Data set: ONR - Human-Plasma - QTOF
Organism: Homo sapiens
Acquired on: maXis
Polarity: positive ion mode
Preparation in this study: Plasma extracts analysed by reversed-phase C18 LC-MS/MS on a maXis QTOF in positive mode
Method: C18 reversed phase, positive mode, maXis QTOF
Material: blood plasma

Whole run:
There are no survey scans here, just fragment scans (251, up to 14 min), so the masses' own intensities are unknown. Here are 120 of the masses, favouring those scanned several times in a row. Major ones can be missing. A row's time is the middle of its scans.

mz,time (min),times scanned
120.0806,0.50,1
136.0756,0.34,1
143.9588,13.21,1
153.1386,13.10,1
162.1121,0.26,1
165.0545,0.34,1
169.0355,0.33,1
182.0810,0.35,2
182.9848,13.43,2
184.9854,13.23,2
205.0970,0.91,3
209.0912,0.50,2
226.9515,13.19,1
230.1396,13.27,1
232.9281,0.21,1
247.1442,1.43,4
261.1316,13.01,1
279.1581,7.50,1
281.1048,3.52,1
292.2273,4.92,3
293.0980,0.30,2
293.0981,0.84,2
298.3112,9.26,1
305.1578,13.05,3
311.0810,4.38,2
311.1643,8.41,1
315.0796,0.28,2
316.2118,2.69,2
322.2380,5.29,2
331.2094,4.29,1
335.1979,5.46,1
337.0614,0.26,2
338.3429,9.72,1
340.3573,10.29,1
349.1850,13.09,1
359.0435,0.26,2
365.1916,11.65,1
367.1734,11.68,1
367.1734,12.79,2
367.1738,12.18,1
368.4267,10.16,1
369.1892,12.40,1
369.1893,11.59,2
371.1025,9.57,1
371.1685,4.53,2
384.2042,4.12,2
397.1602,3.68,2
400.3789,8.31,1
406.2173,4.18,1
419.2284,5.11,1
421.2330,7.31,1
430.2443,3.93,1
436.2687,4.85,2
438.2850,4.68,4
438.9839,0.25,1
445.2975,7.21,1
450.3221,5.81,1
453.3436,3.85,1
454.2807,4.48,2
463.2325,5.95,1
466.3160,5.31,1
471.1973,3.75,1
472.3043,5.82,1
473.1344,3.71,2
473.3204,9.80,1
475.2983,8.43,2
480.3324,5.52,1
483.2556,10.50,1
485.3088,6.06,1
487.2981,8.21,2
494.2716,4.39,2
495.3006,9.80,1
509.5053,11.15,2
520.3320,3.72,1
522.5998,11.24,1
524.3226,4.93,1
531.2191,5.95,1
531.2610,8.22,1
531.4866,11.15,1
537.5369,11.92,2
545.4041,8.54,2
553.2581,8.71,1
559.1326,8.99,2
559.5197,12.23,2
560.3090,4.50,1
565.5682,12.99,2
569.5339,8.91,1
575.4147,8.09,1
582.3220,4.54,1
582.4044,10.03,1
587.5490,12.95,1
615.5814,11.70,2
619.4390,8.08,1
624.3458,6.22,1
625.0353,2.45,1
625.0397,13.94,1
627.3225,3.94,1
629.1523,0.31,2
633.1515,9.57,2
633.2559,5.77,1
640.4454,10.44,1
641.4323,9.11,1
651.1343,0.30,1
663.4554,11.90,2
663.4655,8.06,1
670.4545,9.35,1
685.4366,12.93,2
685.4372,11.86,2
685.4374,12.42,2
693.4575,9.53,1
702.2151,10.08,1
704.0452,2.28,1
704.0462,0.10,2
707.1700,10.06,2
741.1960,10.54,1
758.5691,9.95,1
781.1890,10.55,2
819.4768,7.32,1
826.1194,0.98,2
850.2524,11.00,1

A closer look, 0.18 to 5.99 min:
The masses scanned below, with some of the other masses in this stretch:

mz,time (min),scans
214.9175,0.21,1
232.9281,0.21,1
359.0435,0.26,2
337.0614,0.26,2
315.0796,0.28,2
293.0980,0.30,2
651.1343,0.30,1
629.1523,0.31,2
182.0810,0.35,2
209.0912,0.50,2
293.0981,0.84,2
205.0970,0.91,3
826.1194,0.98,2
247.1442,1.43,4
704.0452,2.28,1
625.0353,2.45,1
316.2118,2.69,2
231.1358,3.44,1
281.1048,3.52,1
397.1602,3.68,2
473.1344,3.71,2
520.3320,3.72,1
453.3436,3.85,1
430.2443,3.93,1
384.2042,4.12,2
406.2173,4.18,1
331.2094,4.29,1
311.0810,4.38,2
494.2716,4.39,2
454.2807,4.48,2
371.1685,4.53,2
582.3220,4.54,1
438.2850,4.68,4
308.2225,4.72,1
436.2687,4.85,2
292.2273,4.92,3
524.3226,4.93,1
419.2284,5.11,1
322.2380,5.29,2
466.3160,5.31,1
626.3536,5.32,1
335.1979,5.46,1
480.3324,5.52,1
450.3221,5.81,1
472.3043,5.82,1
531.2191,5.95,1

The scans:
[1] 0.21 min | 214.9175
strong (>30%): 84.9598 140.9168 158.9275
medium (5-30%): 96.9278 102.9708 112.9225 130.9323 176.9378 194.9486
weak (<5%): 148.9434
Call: Likely inorganic or metal-containing ion. (p = 0.80)

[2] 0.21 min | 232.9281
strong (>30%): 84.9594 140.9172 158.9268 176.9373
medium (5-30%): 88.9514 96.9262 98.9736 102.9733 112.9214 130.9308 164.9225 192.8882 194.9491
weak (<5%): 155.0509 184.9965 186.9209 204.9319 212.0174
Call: Likely inorganic or metal-containing ion. (p = 0.80)

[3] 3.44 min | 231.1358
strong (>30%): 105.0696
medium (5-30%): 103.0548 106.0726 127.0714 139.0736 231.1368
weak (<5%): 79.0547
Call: Tentatively 2-N-[(2-methylphenyl)methyl]-1,3,5-triazine-2,4,6-triamine, Cc1ccccc1CNc1nc(N)nc(N)n1 (C11H14N6, [M+H]+). (p = 0.50). Likely class: Benzene and substituted derivatives.
Candidates for C11H14N6 [M+H]+, with the chance of each:
2-N-[(2-methylphenyl)methyl]-1,3,5-triazine-2,4,6-triamine, Cc1ccccc1CNc1nc(N)nc(N)n1: 50%
2-N-[(4-methylphenyl)methyl]-1,3,5-triazine-2,4,6-triamine, Cc1ccc(CNc2nc(N)nc(N)n2)cc1: 4%
other: 46%

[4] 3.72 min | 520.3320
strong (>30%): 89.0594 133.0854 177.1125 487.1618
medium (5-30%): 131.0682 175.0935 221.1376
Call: Formula C22H46O12, ion [M+NH4]+. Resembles undecaethylene glycol (OCCOCCOCCOCCOCCOCCOCCOCCOCCOCCOCCO) but not peak for peak; possibly an isomer. Compound class: Organooxygen compounds.
Peak assignments:
89.0594 C4H9O2+
133.0854 C6H13O3+
177.1125 C8H17O4+
221.1376 C10H21O5+

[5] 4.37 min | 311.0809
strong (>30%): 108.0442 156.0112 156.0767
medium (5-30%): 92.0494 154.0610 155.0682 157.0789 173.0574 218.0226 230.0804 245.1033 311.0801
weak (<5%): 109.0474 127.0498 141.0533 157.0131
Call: [M+H]+ of C12H14N4O4S, probably Sulfadimethoxine, COc1cc(NS(=O)(=O)c2ccc(N)cc2)nc(OC)n1. (p = 0.79). Likely class: Benzene and substituted derivatives.
Candidates for C12H14N4O4S [M+H]+, with the chance of each:
Sulfadimethoxine, COc1cc(NS(=O)(=O)c2ccc(N)cc2)nc(OC)n1: 79%
sulphamoprine, COc1cc(OC)nc(NS(=O)(=O)c2ccc(N)cc2)n1: 9%
Sulfadoxine, COc1ncnc(NS(=O)(=O)c2ccc(N)cc2)c1OC: 5%
other: 7%
Peak assignments:
92.0494 C6H6N+
108.0442 C6H6NO+
154.0610 C6H8N3O2+
156.0112 C6H6NO2S+
156.0767 C6H10N3O2+
218.0226 C6H8N3O4S+ (C6H7N lost)
245.1033 C12H13N4O2+ (H2O2S lost)
311.0801 precursor

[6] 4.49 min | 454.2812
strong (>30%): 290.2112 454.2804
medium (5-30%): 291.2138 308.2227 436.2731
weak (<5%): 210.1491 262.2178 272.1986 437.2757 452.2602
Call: C24H40NO7+; most likely C24H39NO7 as [M+H]+. No structure assigned. (p = 0.87).
Peak assignments:
290.2112 C18H28NO2+
308.2227 C18H30NO3+
454.2804 precursor

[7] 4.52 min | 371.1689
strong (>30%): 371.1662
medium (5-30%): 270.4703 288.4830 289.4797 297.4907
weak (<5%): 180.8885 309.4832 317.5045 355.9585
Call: Ion formula probably C16H28NaO8+. A better scan would help confirm this.

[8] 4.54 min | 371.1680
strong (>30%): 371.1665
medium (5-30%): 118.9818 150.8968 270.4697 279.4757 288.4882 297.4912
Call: Ion formula probably C16H28NaO8+. A better scan would help confirm this.

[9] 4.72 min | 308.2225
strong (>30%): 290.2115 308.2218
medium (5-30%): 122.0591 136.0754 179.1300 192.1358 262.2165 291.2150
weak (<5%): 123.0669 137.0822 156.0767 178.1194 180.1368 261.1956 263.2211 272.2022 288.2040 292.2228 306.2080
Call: C18H30NO3+; most likely C18H29NO3 as [M+H]+. No structure assigned. A better scan would help confirm this. (p = 0.87).
Candidates for C18H29NO3 [M+H]+, with the chance of each:
1-hydroxy-12-(5-hydroxy-6-methylpyridin-2-yl)dodecan-6-one, Cc1nc(CCCCCCC(=O)CCCCCO)ccc1O: 5%
12-(4-hydroxyanilino)dodecanoic acid, O=C(O)CCCCCCCCCCCNc1ccc(O)cc1: 3%
O=C(O)CC1(CN2CC3(CCCCC3)CC2=O)CCCCC1: 3%
other: 89%
Peak assignments:
122.0591 C7H8NO+
136.0754 C8H10NO+
179.1300 C11H17NO+•
262.2165 C17H28NO+ (CH2O2 lost)
290.2115 C18H28NO2+ (H2O lost)
308.2218 precursor

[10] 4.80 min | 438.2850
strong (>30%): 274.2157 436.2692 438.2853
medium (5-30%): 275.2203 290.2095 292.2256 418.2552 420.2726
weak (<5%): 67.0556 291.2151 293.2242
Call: Ion C24H40NO6+; neutral C24H39NO6, RDBE 6; structure open.
Peak assignments:
274.2157 C18H28NO+
292.2256 C18H30NO2+
420.2726 C24H38NO5+ (H2O lost)
438.2853 precursor

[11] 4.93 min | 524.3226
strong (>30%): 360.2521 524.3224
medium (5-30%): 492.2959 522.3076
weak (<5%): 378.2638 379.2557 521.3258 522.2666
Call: C28H46NO8+; most likely C28H45NO8 as [M+H]+. No structure assigned. (p = 0.89).
Peak assignments:
360.2521 C22H34NO3+
378.2638 C22H36NO4+
492.2959 C27H42NO7+ (CH4O lost)
524.3224 precursor

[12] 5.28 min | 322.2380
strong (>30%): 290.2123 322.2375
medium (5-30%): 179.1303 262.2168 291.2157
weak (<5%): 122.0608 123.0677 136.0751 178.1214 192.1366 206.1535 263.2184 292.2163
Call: Tentatively methyl 12-(5-hydroxy-6-methyl-2-pyridinyl)dodecanoate, COC(=O)CCCCCCCCCCCc1ccc(O)c(C)n1 or a related isomer (C19H31NO3, [M+H]+). (p = 0.51).
Candidates for C19H31NO3 [M+H]+, with the chance of each:
methyl 12-(5-hydroxy-6-methyl-2-pyridinyl)dodecanoate, COC(=O)CCCCCCCCCCCc1ccc(O)c(C)n1: 27%
other: 73%
Peak assignments:
122.0608 C7H8NO+
136.0751 C8H10NO+
179.1303 C11H17NO+•
262.2168 C17H28NO+ (C2H4O2 lost)
290.2123 C18H28NO2+ (CH4O lost)
322.2375 precursor

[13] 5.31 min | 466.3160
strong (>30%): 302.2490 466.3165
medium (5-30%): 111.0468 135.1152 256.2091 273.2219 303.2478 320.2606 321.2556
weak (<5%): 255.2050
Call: Ion formula probably C26H44NO6+. A better scan would help confirm this.

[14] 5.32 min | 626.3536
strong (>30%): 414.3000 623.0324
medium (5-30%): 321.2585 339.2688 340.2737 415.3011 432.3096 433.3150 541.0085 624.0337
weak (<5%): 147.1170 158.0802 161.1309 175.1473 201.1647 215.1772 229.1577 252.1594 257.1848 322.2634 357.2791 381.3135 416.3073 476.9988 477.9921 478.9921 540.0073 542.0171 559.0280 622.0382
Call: C32H52NO11+; most likely C32H51NO11 as [M+H]+. No structure assigned. Much of the strong signal is not assigned to this ion.

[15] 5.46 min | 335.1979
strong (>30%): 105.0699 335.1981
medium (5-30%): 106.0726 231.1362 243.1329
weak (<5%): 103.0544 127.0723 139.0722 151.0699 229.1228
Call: Ion formula probably C19H23N6+. The call may need more than this one scan. (p = 0.75).
Peak assignments:
103.0544 C8H7+
105.0699 C8H9+
335.1981 precursor

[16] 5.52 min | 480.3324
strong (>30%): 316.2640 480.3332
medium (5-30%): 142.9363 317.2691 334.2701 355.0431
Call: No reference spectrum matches. Tentative formulas, best first: C27H46NO6+ 0.52. The first would be C27H45NO6 as [M+H]+.

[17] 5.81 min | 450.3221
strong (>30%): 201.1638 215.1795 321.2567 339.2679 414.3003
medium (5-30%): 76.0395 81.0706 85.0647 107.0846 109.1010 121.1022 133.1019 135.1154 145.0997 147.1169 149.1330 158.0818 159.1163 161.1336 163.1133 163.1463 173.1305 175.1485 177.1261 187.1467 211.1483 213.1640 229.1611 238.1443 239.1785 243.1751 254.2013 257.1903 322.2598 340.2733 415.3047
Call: Tentative: Glycoursodeoxycholic acid (C26H43NO5, [M+H]+), CC(CCC(=O)NCC(=O)O)C1CCC2C3C(O)CC4CC(O)CCC4(C)C3CCC12C, or a close isomer. Could also be glycodeoxycholic acid (CC(CCC(=O)NCC(=O)O)C1CCC2C3CCC4CC(O)CCC4(C)C3CC(O)C12C). Class: Steroids and steroid derivatives.
Peak assignments:
76.0395 C2H6NO2+
81.0706 C6H9+
85.0647 C5H9O+
107.0846 C8H11+
109.1010 C8H13+
133.1019 C10H13+
147.1169 C11H15+
149.1330 C11H17+
158.0818 C7H12NO3+
159.1163 C12H15+
175.1485 C13H19+
201.1638 C15H21+
211.1483 C16H19+
213.1640 C16H21+
215.1795 C16H23+
238.1443 C13H20NO3+
239.1785 C18H23+
257.1903 C18H25O+
321.2567 C24H33+
339.2679 C24H35O+
414.3003 C26H40NO3+ (2 H2O lost)

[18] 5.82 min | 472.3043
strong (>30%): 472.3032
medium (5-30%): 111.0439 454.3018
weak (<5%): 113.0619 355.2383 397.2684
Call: Comes out with scan 17, and together they fit one molecule, C26H43NO5, as [M+H]+ there and [M+Na]+ here. So this ion is probably C26H43NNaO5+.

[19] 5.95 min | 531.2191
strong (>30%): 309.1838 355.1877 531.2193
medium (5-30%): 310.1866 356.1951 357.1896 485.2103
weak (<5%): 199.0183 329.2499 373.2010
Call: C26H36NaO10+; most likely C26H36O10 as [M+Na]+. No structure assigned. (p = 0.90).
Peak assignments:
309.1838 C21H25O2+
355.1877 C20H28NaO4+
356.1951 C20H29NaO4+•
373.2010 C22H29O5+
531.2193 precursor

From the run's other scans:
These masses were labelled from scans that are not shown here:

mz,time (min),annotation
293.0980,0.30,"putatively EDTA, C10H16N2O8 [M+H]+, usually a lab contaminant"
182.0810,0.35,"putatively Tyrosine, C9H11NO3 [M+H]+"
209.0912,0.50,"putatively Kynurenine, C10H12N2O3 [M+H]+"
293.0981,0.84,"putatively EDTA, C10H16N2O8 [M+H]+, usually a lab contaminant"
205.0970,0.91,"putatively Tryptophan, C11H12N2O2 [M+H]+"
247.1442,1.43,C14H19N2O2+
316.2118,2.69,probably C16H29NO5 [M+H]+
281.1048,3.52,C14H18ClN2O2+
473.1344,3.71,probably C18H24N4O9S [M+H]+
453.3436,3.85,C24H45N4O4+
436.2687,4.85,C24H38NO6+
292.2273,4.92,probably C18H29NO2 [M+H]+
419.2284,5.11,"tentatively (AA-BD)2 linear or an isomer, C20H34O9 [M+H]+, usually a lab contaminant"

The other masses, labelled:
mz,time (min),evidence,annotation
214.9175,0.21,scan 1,probably an inorganic or metal-containing ion
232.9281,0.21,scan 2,probably an inorganic or metal-containing ion
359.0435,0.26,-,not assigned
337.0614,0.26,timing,"probably [M+2Na-H]+ of the molecule that gives 293.0980 (putatively EDTA), usually a lab contaminant"
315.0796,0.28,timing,"probably [M+Na]+ of the molecule that gives 293.0980 (putatively EDTA), usually a lab contaminant"
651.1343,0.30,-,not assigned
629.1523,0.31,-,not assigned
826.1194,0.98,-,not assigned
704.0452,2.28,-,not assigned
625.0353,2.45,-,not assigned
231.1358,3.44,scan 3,"tentatively 2-N-[(2-methylphenyl)methyl]-1,3,5-triazine-2,4,6-triamine, C11H14N6 [M+H]+"
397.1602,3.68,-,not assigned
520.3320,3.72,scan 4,"tentatively undecaethylene glycol or an isomer, C22H46O12 [M+NH4]+, usually a lab contaminant"
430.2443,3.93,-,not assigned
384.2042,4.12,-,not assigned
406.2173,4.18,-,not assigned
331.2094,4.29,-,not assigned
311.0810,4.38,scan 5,"likely Sulfadimethoxine, C12H14N4O4S [M+H]+, often an added standard"
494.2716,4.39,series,"likely an ethoxylated polymer, in a series with steps of C2H4O"
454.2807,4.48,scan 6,probably C24H39NO7 [M+H]+
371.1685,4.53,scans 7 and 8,tentatively C16H28NaO8+
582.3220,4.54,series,"likely an ethoxylated polymer, in a series with steps of C2H4O"
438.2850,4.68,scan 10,C24H40NO6+
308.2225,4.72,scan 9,probably C18H29NO3 [M+H]+
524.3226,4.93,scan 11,probably C28H45NO8 [M+H]+
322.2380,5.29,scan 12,"tentatively methyl 12-(5-hydroxy-6-methyl-2-pyridinyl)dodecanoate or an isomer, C19H31NO3 [M+H]+"
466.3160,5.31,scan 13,tentatively C26H44NO6+
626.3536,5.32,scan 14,probably C32H51NO11 [M+H]+ (the spectrum may be mixed)
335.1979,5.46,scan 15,tentatively C19H23N6+
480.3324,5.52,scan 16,not assigned
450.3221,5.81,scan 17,"tentatively Glycoursodeoxycholic acid or an isomer, C26H43NO5 [M+H]+"
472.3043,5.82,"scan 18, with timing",probably [M+Na]+ of the molecule that gives 450.3221 (tentatively Glycoursodeoxycholic acid or an isomer)
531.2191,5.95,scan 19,probably C26H36O10 [M+Na]+

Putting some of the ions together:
- At 0.30 min, 3 masses probably come from one molecule, putatively EDTA (C10H16N2O8), usually a lab contaminant: 293.0980 [M+H]+, 315.0796 [M+Na]+ and 337.0614 [M+2Na-H]+.
- At 5.81 min, 2 masses probably come from one molecule, tentatively Glycoursodeoxycholic acid or an isomer (C26H43NO5): 450.3221 [M+H]+ and 472.3043 [M+Na]+.